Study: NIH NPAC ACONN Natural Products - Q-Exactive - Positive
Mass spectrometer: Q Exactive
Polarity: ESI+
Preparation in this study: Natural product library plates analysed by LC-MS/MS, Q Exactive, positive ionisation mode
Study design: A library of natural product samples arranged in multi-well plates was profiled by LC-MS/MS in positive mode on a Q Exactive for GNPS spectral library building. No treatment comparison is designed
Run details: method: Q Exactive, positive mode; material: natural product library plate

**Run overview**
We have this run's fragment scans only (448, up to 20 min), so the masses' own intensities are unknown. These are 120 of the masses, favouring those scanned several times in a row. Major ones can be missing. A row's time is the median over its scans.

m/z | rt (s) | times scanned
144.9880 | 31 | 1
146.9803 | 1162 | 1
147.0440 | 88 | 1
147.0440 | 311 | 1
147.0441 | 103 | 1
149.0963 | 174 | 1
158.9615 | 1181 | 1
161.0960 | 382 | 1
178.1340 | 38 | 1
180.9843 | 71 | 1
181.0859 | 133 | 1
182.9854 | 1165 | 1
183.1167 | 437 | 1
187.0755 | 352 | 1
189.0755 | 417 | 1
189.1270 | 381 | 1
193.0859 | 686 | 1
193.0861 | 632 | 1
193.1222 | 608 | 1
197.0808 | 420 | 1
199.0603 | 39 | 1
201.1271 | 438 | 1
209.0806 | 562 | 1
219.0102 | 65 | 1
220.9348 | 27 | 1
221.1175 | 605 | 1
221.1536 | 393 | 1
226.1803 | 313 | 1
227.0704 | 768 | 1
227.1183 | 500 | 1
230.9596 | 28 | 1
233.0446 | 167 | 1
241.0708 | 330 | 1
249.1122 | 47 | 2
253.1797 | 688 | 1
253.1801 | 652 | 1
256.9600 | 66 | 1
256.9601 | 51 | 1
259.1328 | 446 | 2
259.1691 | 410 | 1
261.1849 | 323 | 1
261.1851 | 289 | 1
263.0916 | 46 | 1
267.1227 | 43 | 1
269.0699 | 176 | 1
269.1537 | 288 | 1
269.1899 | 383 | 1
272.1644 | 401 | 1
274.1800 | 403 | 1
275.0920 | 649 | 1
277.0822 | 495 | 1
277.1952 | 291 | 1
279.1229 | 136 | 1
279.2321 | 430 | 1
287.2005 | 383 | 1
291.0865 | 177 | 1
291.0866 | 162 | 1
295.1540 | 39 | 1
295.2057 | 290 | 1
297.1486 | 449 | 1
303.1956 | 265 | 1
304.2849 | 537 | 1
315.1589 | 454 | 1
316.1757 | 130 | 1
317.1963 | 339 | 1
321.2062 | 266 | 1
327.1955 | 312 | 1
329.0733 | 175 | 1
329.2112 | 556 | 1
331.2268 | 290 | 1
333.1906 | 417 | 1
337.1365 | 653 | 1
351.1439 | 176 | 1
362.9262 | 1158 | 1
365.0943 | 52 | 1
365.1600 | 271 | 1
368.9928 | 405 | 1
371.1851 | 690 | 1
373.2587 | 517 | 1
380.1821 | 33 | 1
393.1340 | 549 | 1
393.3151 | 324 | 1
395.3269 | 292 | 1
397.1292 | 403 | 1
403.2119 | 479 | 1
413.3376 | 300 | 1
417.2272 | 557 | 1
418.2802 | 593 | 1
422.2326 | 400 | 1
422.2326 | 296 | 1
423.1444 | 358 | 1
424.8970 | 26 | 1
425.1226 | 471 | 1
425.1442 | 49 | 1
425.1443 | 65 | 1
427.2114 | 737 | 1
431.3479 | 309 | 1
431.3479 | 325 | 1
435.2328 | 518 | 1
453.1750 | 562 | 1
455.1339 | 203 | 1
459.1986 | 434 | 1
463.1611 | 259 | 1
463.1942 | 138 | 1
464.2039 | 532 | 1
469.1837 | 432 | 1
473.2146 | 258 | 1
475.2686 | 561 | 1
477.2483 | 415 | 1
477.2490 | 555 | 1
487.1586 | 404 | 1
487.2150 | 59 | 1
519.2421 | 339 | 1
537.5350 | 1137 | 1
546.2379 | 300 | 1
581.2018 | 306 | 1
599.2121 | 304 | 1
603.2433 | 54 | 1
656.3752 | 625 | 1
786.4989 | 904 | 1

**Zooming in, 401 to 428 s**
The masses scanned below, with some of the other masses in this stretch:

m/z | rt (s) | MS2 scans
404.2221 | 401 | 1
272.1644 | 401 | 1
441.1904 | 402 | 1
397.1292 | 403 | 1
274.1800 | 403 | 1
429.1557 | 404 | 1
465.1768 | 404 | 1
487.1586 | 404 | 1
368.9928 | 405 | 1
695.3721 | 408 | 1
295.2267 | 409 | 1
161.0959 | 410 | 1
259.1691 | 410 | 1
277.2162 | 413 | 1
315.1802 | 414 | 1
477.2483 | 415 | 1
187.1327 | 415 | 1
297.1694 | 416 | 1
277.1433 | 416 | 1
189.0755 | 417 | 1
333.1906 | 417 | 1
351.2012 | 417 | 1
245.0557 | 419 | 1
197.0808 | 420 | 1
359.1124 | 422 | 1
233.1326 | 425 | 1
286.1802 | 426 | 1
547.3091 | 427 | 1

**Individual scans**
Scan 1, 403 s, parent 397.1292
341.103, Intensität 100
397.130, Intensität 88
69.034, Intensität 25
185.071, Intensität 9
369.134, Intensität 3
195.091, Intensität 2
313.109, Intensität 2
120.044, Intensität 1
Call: Small ions: 69.034 C4H5O+. Ranked ion formulas (unconfirmed): C23H17N4O3+ 0.08. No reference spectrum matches.

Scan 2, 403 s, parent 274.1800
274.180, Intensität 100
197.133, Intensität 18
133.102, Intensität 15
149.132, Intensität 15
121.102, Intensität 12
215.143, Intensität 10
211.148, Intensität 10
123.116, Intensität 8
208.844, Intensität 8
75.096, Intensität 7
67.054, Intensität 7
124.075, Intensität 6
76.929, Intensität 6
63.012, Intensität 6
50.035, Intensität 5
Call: Ion formula probably C17H24NO2+. (p = 0.82).
Peaks: 274.180 precursor | 215.143 C15H19O+ loss of C2H5NO | 211.148 C16H19+ loss of CH5NO2 | 197.133 C15H17+ loss of C2H7NO2 | 149.132 C11H17+ | 133.102 C10H13+ | 124.075 C7H10NO+ | 123.116 C9H15+ | 121.102 C9H13+ | 67.054 C5H7+

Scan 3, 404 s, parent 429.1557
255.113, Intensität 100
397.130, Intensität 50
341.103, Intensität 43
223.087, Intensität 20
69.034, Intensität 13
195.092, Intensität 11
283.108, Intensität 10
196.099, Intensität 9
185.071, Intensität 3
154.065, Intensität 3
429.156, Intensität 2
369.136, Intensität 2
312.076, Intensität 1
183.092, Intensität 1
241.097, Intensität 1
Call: Ion C24H21N4O4+, likely [M+H]+ of C24H20N4O4; structure open. (p = 0.92). Likely class: Carboxylic acids and derivatives.
Peaks: 429.156 precursor | 397.130 C23H17N4O3+ loss of CH4O | 341.103 C20H13N4O2+ loss of C4H8O2 | 283.108 C16H15N2O3+ | 255.113 C15H15N2O2+ | 223.087 C14H11N2O+ | 195.092 C13H11N2+ | 69.034 C4H5O+

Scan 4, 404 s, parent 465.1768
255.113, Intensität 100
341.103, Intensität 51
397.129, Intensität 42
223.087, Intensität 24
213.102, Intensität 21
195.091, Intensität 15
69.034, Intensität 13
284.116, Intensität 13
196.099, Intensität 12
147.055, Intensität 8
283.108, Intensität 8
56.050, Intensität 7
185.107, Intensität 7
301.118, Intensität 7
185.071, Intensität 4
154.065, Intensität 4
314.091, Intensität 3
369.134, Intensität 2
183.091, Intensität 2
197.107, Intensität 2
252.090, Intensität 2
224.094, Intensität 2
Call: [M+H]+ of methyl 3-(3,4-dihydroxy-2,2-dimethyl-1-oxo-3aH-imidazo[1,2-a]indol-4-yl)-2-(4-oxoquinazolin-3-yl)propanoate (C24H24N4O6); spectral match. COC(=O)C(CC1(O)c2ccccc2N2C(=O)C(C)(C)N(O)C21)n1cnc2ccccc2c1=O. Belongs to Organic acids and derivatives / Carboxylic acids and derivatives.
Peaks: 397.129 C23H17N4O3+ | 341.103 C19H17O6+ | 301.118 C16H17N2O4+ | 284.116 C16H16N2O3+• | 283.108 C16H15N2O3+ | 255.113 C15H15N2O2+ | 223.087 C14H11N2O+ | 213.102 C13H13N2O+ | 197.107 C13H13N2+ | 196.099 C13H12N2+• | 195.091 C13H11N2+ | 185.107 C12H13N2+ | 185.071 C11H9N2O+ | 183.091 C12H11N2+ | 154.065 C11H8N+ | 147.055 C8H7N2O+ (piece *n1cnc2ccccc2c1=O) | 69.034 C4H5O+ | 56.050 C3H6N+

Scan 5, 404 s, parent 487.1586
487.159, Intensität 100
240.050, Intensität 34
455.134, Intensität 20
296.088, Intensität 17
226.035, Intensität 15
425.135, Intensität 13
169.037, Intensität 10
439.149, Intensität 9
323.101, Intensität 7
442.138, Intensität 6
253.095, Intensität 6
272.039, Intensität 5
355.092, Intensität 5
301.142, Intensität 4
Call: Comes out with scan 4, and the two masses fit one molecule, C24H24N4O6, as [M+H]+ there and [M+Na]+ here. From this scan alone: [M+Na]+ of C24H24N4O6; best candidate, uncertain: COC(=O)C(CC1(O)c2ccccc2N2C(=O)C(C)(C)N(O)C21)n1cnc2ccccc2c1=O. (p = 0.59). Likely class: Carboxylic acids and derivatives. This ion alone may not settle the call.
Peaks: 487.159 precursor | 455.134 C23H20N4NaO5+ loss of CH4O | 442.138 C23H21N3NaO5+ loss of CH3NO | 425.135 C23H20N3NaO4+• | 355.092 C18H15N2O6+ | 323.101 C16H16N2NaO4+ | 296.088 C12H14N3O6+ | 253.095 C13H14N2NaO2+ | 240.050 C10H10NO6+ | 226.035 C9H8NO6+ | 169.037 C8H6N2NaO+

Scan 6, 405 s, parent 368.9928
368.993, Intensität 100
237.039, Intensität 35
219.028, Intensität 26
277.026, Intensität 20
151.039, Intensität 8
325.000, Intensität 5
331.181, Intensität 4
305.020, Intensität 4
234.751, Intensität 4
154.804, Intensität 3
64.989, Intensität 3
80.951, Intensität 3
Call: Ion C16H11Cl2O6+, likely [M+H]+ of C16H10Cl2O6; structure open. (p = 0.74).
Peaks: 368.993 precursor | 277.026 C14H10ClO4+ loss of C2HClO2 | 237.039 C11H9O6+ | 219.028 C11H7O5+ | 151.039 C8H7O3+

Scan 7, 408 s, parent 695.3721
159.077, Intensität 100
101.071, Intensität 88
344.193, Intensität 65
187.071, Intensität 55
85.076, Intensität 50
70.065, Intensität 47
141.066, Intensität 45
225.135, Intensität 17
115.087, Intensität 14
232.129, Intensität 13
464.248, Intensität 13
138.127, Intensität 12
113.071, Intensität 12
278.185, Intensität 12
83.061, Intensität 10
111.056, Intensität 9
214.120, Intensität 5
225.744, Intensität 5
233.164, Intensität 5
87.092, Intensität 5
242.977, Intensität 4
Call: Small ions: 159.077 C6H11N2O3+, 141.066 C6H9N2O2+, 138.127 C9H16N+, 115.087 C5H11N2O+, 113.071 C5H9N2O+, 111.056 C5H7N2O+, 101.071 C4H9N2O+, 85.076 C4H9N2+, 83.061 C4H7N2+, 70.065 C4H8N+. No confident formula. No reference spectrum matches.

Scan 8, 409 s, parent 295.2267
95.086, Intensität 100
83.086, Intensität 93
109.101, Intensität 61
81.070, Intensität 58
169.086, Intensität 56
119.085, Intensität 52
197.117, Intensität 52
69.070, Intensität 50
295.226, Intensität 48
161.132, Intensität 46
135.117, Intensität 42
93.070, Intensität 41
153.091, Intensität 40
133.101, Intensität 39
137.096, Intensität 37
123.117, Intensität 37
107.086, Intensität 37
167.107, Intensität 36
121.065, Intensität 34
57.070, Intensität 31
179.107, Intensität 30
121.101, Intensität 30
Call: Composition C18H31O3+; not identified further. (p = 1.00).
Peaks: 295.226 precursor | 197.117 C11H17O3+ loss of C7H14 | 179.107 C11H15O2+ | 169.086 C9H13O3+ | 167.107 C10H15O2+ | 161.132 C12H17+ | 153.091 C9H13O2+ | 137.096 C9H13O+ | 135.117 C10H15+ | 133.101 C10H13+ | 123.117 C9H15+ | 121.101 C9H13+ | 121.065 C8H9O+ | 119.085 C9H11+ | 109.101 C8H13+ | 107.086 C8H11+ | 95.086 C7H11+ | 93.070 C7H9+ | 83.086 C6H11+ | 81.070 C6H9+ | 69.070 C5H9+ | 57.070 C4H9+

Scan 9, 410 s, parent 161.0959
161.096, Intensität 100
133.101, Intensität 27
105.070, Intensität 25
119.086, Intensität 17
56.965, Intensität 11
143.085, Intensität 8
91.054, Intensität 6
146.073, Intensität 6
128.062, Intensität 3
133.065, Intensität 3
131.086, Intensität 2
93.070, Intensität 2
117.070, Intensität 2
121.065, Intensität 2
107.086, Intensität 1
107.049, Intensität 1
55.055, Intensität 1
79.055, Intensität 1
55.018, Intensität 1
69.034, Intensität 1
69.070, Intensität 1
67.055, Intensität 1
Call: Composition C11H13O+; not identified further. (p = 1.00).
Peaks: 161.096 precursor | 146.073 C10H10O+• | 143.085 C11H11+ loss of H2O | 133.101 C10H13+ loss of CO | 133.065 C9H9O+ loss of C2H4 | 131.086 C10H11+ loss of CH2O | 128.062 C10H8+• | 121.065 C8H9O+ loss of C3H4 | 119.086 C9H11+ loss of C2H2O | 117.070 C9H9+ loss of C2H4O | 107.086 C8H11+ loss of C3H2O | 107.049 C7H7O+ loss of C4H6 | 105.070 C8H9+ loss of C3H4O | 93.070 C7H9+ loss of C4H4O | 91.054 C7H7+ loss of C4H6O | 79.055 C6H7+ loss of C5H6O | 69.034 C4H5O+ loss of C7H8 | 55.055 C4H7+ | 55.018 C3H3O+

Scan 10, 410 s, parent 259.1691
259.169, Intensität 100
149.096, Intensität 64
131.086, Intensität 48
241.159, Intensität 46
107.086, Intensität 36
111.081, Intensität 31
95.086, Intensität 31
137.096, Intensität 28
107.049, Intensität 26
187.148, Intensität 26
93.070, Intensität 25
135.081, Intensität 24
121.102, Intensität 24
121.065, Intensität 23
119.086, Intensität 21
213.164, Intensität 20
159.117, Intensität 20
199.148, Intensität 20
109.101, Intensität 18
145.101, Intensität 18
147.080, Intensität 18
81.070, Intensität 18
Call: Composition C17H23O2+; not identified further. (p = 0.99).
Peaks: 259.169 precursor | 241.159 C17H21O+ loss of H2O | 213.164 C16H21+ loss of CH2O2 | 199.148 C15H19+ loss of C2H4O2 | 187.148 C14H19+ loss of C3H4O2 | 159.117 C12H15+ | 149.096 C10H13O+ | 147.080 C10H11O+ | 145.101 C11H13+ | 137.096 C9H13O+ | 135.081 C9H11O+ | 131.086 C10H11+ | 121.102 C9H13+ | 121.065 C8H9O+ | 119.086 C9H11+ | 111.081 C7H11O+ | 109.101 C8H13+ | 107.086 C8H11+ | 107.049 C7H7O+ | 95.086 C7H11+ | 93.070 C7H9+ | 81.070 C6H9+

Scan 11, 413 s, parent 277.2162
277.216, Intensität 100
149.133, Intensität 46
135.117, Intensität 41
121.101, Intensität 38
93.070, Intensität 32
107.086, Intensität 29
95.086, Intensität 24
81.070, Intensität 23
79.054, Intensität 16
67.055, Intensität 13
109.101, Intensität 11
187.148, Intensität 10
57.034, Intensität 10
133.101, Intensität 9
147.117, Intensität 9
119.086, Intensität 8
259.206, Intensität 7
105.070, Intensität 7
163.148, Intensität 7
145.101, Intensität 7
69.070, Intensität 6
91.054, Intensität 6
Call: Composition C18H29O2+; not identified further. (p = 1.00).
Peaks: 277.216 precursor | 259.206 C18H27O+ loss of H2O | 187.148 C14H19+ loss of C4H10O2 | 163.148 C12H19+ | 149.133 C11H17+ | 147.117 C11H15+ | 145.101 C11H13+ | 135.117 C10H15+ | 133.101 C10H13+ | 121.101 C9H13+ | 119.086 C9H11+ | 109.101 C8H13+ | 107.086 C8H11+ | 105.070 C8H9+ | 95.086 C7H11+ | 93.070 C7H9+ | 91.054 C7H7+ | 81.070 C6H9+ | 79.054 C6H7+ | 69.070 C5H9+ | 67.055 C5H7+ | 57.034 C3H5O+

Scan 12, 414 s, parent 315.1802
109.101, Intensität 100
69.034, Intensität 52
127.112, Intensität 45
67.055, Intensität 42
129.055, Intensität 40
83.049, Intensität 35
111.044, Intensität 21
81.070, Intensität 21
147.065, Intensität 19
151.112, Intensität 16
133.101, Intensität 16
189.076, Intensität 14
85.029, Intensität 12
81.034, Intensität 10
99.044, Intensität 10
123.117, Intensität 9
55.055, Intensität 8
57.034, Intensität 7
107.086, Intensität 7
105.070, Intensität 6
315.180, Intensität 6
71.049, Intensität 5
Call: Composition C16H27O6+; not identified further. (p = 0.96).
Peaks: 315.180 precursor | 189.076 C8H13O5+ | 151.112 C10H15O+ | 147.065 C6H11O4+ | 133.101 C10H13+ | 129.055 C6H9O3+ | 127.112 C8H15O+ | 123.117 C9H15+ | 111.044 C6H7O2+ | 109.101 C8H13+ | 107.086 C8H11+ | 105.070 C8H9+ | 99.044 C5H7O2+ | 85.029 C4H5O2+ | 83.049 C5H7O+ | 81.070 C6H9+ | 81.034 C5H5O+ | 71.049 C4H7O+ | 69.034 C4H5O+ | 67.055 C5H7+ | 57.034 C3H5O+ | 55.055 C4H7+

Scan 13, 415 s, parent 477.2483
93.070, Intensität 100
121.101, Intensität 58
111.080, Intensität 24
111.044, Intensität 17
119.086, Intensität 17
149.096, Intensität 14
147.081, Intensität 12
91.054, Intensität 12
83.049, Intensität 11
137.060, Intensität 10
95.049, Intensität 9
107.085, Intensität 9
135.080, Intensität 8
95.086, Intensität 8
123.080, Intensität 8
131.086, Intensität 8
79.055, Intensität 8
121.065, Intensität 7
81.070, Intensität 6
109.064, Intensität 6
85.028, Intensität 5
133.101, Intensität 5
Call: Ion formula probably C26H37O8+. (p = 0.72).
Peaks: 149.096 C10H13O+ | 147.081 C10H11O+ | 137.060 C8H9O2+ | 135.080 C9H11O+ | 133.101 C10H13+ | 131.086 C10H11+ | 123.080 C8H11O+ | 121.101 C9H13+ | 121.065 C8H9O+ | 119.086 C9H11+ | 111.080 C7H11O+ | 111.044 C6H7O2+ | 109.064 C7H9O+ | 107.085 C8H11+ | 95.086 C7H11+ | 95.049 C6H7O+ | 93.070 C7H9+ | 91.054 C7H7+ | 85.028 C4H5O2+ | 83.049 C5H7O+ | 81.070 C6H9+ | 79.055 C6H7+

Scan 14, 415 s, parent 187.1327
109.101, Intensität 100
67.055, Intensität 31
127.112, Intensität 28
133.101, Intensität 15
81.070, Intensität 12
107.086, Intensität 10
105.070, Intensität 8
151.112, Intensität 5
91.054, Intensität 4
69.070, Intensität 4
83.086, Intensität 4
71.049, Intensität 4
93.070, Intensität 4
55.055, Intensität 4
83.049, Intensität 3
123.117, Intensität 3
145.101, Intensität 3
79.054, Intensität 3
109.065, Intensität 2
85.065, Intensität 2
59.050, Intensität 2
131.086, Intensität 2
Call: Ion C10H19O3+, likely [M+H]+ of C10H18O3; structure open. (p = 0.83).
Chance of each structure for C10H18O3 [M+H]+: 2-(2,6,6-trimethyloxan-2-yl)acetic acid, CC1(C)CCCC(C)(CC(=O)O)O1: 0.12 | not listed: 0.88
Peaks: 151.112 C10H15O+ loss of 2 H2O | 133.101 C10H13+ loss of 3 H2O | 127.112 C8H15O+ loss of C2H4O2 | 109.101 C8H13+ loss of C2H6O3 | 107.086 C8H11+ | 105.070 C8H9+ | 91.054 C7H7+ | 83.086 C6H11+ | 81.070 C6H9+ | 69.070 C5H9+ | 67.055 C5H7+

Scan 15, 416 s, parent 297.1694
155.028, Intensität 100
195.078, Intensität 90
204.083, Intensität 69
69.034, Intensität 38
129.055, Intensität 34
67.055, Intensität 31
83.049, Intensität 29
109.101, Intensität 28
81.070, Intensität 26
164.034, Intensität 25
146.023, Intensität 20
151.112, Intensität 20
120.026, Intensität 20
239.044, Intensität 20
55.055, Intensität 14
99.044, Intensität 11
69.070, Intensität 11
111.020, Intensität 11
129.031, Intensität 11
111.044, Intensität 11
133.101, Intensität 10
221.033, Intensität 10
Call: Ion formula probably C16H25O5+. This ion alone may not settle the call. Much of the strong signal is not assigned to this ion.

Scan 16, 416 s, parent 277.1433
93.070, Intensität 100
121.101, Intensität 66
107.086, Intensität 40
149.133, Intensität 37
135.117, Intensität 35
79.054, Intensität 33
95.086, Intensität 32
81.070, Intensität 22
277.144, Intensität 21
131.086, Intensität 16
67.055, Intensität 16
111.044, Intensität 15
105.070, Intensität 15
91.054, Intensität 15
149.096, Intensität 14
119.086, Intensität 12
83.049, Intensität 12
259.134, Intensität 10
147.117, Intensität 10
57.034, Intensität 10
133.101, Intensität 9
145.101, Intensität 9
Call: Ion C16H21O4+; neutral C16H20O4, RDBE 7; structure open.
Peaks: 277.144 precursor | 259.134 C16H19O3+ loss of H2O | 149.133 C11H17+ | 149.096 C10H13O+ | 147.117 C11H15+ | 145.101 C11H13+ | 135.117 C10H15+ | 133.101 C10H13+ | 131.086 C10H11+ | 121.101 C9H13+ | 119.086 C9H11+ | 111.044 C6H7O2+ | 107.086 C8H11+ | 105.070 C8H9+ | 95.086 C7H11+ | 93.070 C7H9+ | 91.054 C7H7+ | 83.049 C5H7O+ | 81.070 C6H9+ | 79.054 C6H7+ | 67.055 C5H7+ | 57.034 C3H5O+

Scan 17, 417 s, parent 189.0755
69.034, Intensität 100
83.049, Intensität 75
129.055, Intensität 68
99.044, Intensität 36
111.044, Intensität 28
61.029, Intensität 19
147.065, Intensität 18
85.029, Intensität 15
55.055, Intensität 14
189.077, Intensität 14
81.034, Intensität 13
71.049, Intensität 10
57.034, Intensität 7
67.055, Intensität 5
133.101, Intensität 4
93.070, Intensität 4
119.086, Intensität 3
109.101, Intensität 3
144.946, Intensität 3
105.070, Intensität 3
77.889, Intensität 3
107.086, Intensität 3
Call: Composition C8H13O5+; not identified further. (p = 1.00).
Chance of each structure: Isosorbide-2-acetate, CC(=O)OC1COC2C(O)COC12 as [M+H]+: 0.08 | CC(=O)OC1COC(CO)C(O)C1O as [M+H-H2O]+: 0.07 | not listed: 0.85
Peaks: 189.077 precursor | 147.065 C6H11O4+ loss of C2H2O | 129.055 C6H9O3+ loss of C2H4O2 | 111.044 C6H7O2+ loss of C2H6O3 | 99.044 C5H7O2+ loss of C3H6O3 | 93.070 C7H9+ loss of CH4O5 | 85.029 C4H5O2+ | 83.049 C5H7O+ | 81.034 C5H5O+ | 71.049 C4H7O+ | 69.034 C4H5O+ | 67.055 C5H7+ | 61.029 C2H5O2+ | 57.034 C3H5O+ | 55.055 C4H7+

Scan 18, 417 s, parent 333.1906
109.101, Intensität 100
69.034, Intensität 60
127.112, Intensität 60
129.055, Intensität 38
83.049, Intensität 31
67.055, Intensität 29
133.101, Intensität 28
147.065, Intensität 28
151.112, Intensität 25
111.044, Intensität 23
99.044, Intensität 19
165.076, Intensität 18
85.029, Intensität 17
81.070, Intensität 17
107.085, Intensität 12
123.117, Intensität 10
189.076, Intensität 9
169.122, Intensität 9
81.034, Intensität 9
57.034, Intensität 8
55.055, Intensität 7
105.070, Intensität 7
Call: Ion formula probably C16H29O7+. This ion alone may not settle the call. (p = 0.76).
Peaks: 189.076 C8H13O5+ | 169.122 C10H17O2+ | 165.076 C6H13O5+ | 151.112 C10H15O+ | 147.065 C6H11O4+ | 133.101 C10H13+ | 129.055 C6H9O3+ | 127.112 C8H15O+ | 123.117 C9H15+ | 111.044 C6H7O2+ | 109.101 C8H13+ | 107.085 C8H11+ | 105.070 C8H9+ | 99.044 C5H7O2+ | 85.029 C4H5O2+ | 83.049 C5H7O+ | 81.070 C6H9+ | 81.034 C5H5O+ | 69.034 C4H5O+ | 67.055 C5H7+ | 57.034 C3H5O+ | 55.055 C4H7+

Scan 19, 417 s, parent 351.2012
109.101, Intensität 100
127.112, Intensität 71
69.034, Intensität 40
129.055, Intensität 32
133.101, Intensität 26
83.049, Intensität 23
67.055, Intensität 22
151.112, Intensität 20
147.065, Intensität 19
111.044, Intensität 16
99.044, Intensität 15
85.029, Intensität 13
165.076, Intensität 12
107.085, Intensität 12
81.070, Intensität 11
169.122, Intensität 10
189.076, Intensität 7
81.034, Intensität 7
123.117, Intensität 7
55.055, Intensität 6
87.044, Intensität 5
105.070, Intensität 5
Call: Ion C16H31O8+, likely [M+H]+ of C16H30O8; structure open. (p = 0.78).
Peaks: 189.076 C8H13O5+ | 169.122 C10H17O2+ | 165.076 C6H13O5+ | 151.112 C10H15O+ | 147.065 C6H11O4+ | 133.101 C10H13+ | 129.055 C6H9O3+ | 127.112 C8H15O+ | 123.117 C9H15+ | 111.044 C6H7O2+ | 109.101 C8H13+ | 107.085 C8H11+ | 105.070 C8H9+ | 99.044 C5H7O2+ | 87.044 C4H7O2+ | 85.029 C4H5O2+ | 83.049 C5H7O+ | 81.070 C6H9+ | 81.034 C5H5O+ | 69.034 C4H5O+ | 67.055 C5H7+ | 55.055 C4H7+

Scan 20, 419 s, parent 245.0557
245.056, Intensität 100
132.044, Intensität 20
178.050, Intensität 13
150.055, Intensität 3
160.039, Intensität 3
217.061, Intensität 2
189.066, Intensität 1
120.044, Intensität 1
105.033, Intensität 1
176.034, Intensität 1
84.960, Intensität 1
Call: Ion C12H9N2O4+, likely [M+H]+ of C12H8N2O4; structure open. (p = 0.87).
Chance of each structure for C12H8N2O4 [M+H]+: 6-hydroxy-2-methylpyrazino[1,2-a]indole-1,3,4-trione, CN1C(=O)C(=O)n2c(cc3cccc(O)c32)C1=O: 0.28 | 2,6-dimethylpyrrolo[3,4-f]isoindole-1,3,5,7-tetrone, Cn1c(=O)c2cc3c(=O)n(C)c(=O)c3cc2c1=O: 0.16 | not listed: 0.56
Peaks: 245.056 precursor | 217.061 C11H9N2O3+ loss of CO | 189.066 C10H9N2O2+ loss of C2O2 | 178.050 C9H8NO3+ loss of C3HNO | 160.039 C9H6NO2+ loss of C3H3NO2 | 132.044 C8H6NO+ | 120.044 C7H6NO+

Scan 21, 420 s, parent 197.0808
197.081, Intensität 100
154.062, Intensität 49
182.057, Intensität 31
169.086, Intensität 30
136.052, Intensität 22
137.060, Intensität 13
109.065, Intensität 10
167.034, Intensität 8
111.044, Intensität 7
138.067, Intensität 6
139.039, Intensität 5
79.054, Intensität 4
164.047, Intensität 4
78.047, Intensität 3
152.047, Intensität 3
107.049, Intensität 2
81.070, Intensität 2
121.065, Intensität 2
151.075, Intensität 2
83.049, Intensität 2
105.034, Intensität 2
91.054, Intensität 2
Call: Ion C10H13O4+, likely [M+H]+ of C10H12O4; structure open. (p = 0.98).
Peaks: 197.081 precursor | 182.057 C9H10O4+• | 169.086 C9H13O3+ loss of CO | 167.034 C8H7O4+ loss of C2H6 | 154.062 C8H10O3+• | 139.039 C7H7O3+ loss of C3H6O | 138.067 C8H10O2+• | 137.060 C8H9O2+ loss of C2H4O2 | 136.052 C8H8O2+• | 111.044 C6H7O2+ loss of C4H6O2 | 109.065 C7H9O+ loss of C3H4O3 | 79.054 C6H7+

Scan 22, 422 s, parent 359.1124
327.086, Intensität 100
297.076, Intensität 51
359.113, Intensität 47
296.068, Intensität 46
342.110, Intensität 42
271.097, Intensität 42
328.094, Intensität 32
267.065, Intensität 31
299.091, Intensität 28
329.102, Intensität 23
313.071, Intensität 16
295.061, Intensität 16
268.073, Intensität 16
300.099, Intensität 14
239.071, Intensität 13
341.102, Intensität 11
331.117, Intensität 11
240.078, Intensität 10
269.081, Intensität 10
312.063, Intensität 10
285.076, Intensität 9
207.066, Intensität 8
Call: Composition C19H19O7+; not identified further. (p = 1.00).
Peaks: 359.113 precursor | 342.110 C19H18O6+• | 341.102 C19H17O6+ loss of H2O | 331.117 C18H19O6+ loss of CO | 329.102 C18H17O6+ loss of CH2O | 328.094 C18H16O6+• | 327.086 C18H15O6+ loss of CH4O | 313.071 C17H13O6+ loss of C2H6O | 300.099 C17H16O5+• | 299.091 C17H15O5+ loss of C2H4O2 | 297.076 C17H13O5+ loss of C2H6O2 | 296.068 C17H12O5+• | 295.061 C17H11O5+ | 285.076 C16H13O5+ loss of C3H6O2 | 271.097 C16H15O4+ loss of C3H4O3 | 269.081 C16H13O4+ loss of C3H6O3 | 268.073 C16H12O4+• | 267.065 C16H11O4+ loss of C3H8O3 | 240.078 C15H12O3+• | 239.071 C15H11O3+ | 207.066 C11H11O4+

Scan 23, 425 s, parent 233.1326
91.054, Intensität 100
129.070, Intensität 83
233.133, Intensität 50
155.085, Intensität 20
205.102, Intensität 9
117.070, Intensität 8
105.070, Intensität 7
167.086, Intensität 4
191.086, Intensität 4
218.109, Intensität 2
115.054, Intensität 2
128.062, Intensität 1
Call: Composition C18H17+; not identified further. (p = 1.00).
Peaks: 233.133 precursor | 205.102 C16H13+ loss of C2H4 | 167.086 C13H11+ loss of C5H6 | 155.085 C12H11+ loss of C6H6 | 129.070 C10H9+ | 117.070 C9H9+ | 105.070 C8H9+ | 91.054 C7H7+

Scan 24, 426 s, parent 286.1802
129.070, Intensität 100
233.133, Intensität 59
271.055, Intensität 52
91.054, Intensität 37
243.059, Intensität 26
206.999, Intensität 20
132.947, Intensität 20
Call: Composition C18H24NO2+; not identified further. (p = 1.00).
Chance of each structure for C18H20O2 [M+NH4]+: 3,6-diphenylcyclohexane-1,2-diol, OC1C(c2ccccc2)CCC(c2ccccc2)C1O: 0.18 | not listed: 0.82
Peaks: 233.133 C18H17+ loss of 2 H2O + NH3 | 129.070 C10H9+ | 91.054 C7H7+

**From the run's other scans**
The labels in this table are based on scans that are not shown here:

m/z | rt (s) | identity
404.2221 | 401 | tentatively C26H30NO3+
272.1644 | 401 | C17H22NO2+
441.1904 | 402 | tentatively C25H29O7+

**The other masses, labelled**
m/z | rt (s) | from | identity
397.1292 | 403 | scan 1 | unknown
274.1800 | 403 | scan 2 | tentatively C17H24NO2+
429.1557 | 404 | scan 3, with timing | probably [M+H-2H2O]+ of the molecule that gives 465.1768 (C24H24N4O6)
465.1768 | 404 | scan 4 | putatively methyl 3-(3,4-dihydroxy-2,2-dimethyl-1-oxo-3aH-imidazo[1,2-a]indol-4-yl)-2-(4-oxoquinazolin-3-yl)propanoate, C24H24N4O6 [M+H]+
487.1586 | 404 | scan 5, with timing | tentatively COC(=O)C(CC1(O)c2ccccc2N2C(=O)C(C)(C)N(O)C21)n1cnc2ccccc2c1=O, C24H24N4O6 [M+Na]+, though it may just be [M+Na]+ of the molecule that gives 465.1768 (C24H24N4O6)
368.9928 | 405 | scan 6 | probably C16H10Cl2O6 [M+H]+
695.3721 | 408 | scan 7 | unknown
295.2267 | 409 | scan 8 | C18H31O3+
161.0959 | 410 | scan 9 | C11H13O+
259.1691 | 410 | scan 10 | C17H23O2+
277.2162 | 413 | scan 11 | C18H29O2+
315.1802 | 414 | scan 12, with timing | probably [M+H-2H2O]+ of the molecule that gives 351.2012 (C16H30O8)
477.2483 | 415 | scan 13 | tentatively C26H37O8+
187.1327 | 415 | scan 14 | probably C10H18O3 [M+H]+
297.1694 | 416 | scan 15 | tentatively C16H25O5+ (the spectrum may be mixed)
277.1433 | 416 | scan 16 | C16H21O4+
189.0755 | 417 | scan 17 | C8H13O5+
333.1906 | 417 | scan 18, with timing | probably [M+H-H2O]+ of the molecule that gives 351.2012 (C16H30O8)
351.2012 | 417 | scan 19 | probably C16H30O8 [M+H]+
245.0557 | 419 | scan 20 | probably C12H8N2O4 [M+H]+
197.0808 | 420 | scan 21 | probably C10H12O4 [M+H]+
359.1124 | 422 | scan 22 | C19H19O7+
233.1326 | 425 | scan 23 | C18H17+
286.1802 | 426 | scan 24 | C18H24NO2+
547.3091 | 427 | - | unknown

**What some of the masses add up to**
- At 404 s, 2 masses probably come from one molecule, putatively methyl 3-(3,4-dihydroxy-2,2-dimethyl-1-oxo-3aH-imidazo[1,2-a]indol-4-yl)-2-(4-oxoquinazolin-3-yl)propanoate (C24H24N4O6): 465.1768 [M+H]+ and 429.1557 [M+H-2H2O]+.
- At 417 s, 3 masses probably come from one molecule, C16H30O8: 351.2012 [M+H]+, 333.1906 [M+H-H2O]+ and 315.1802 [M+H-2H2O]+.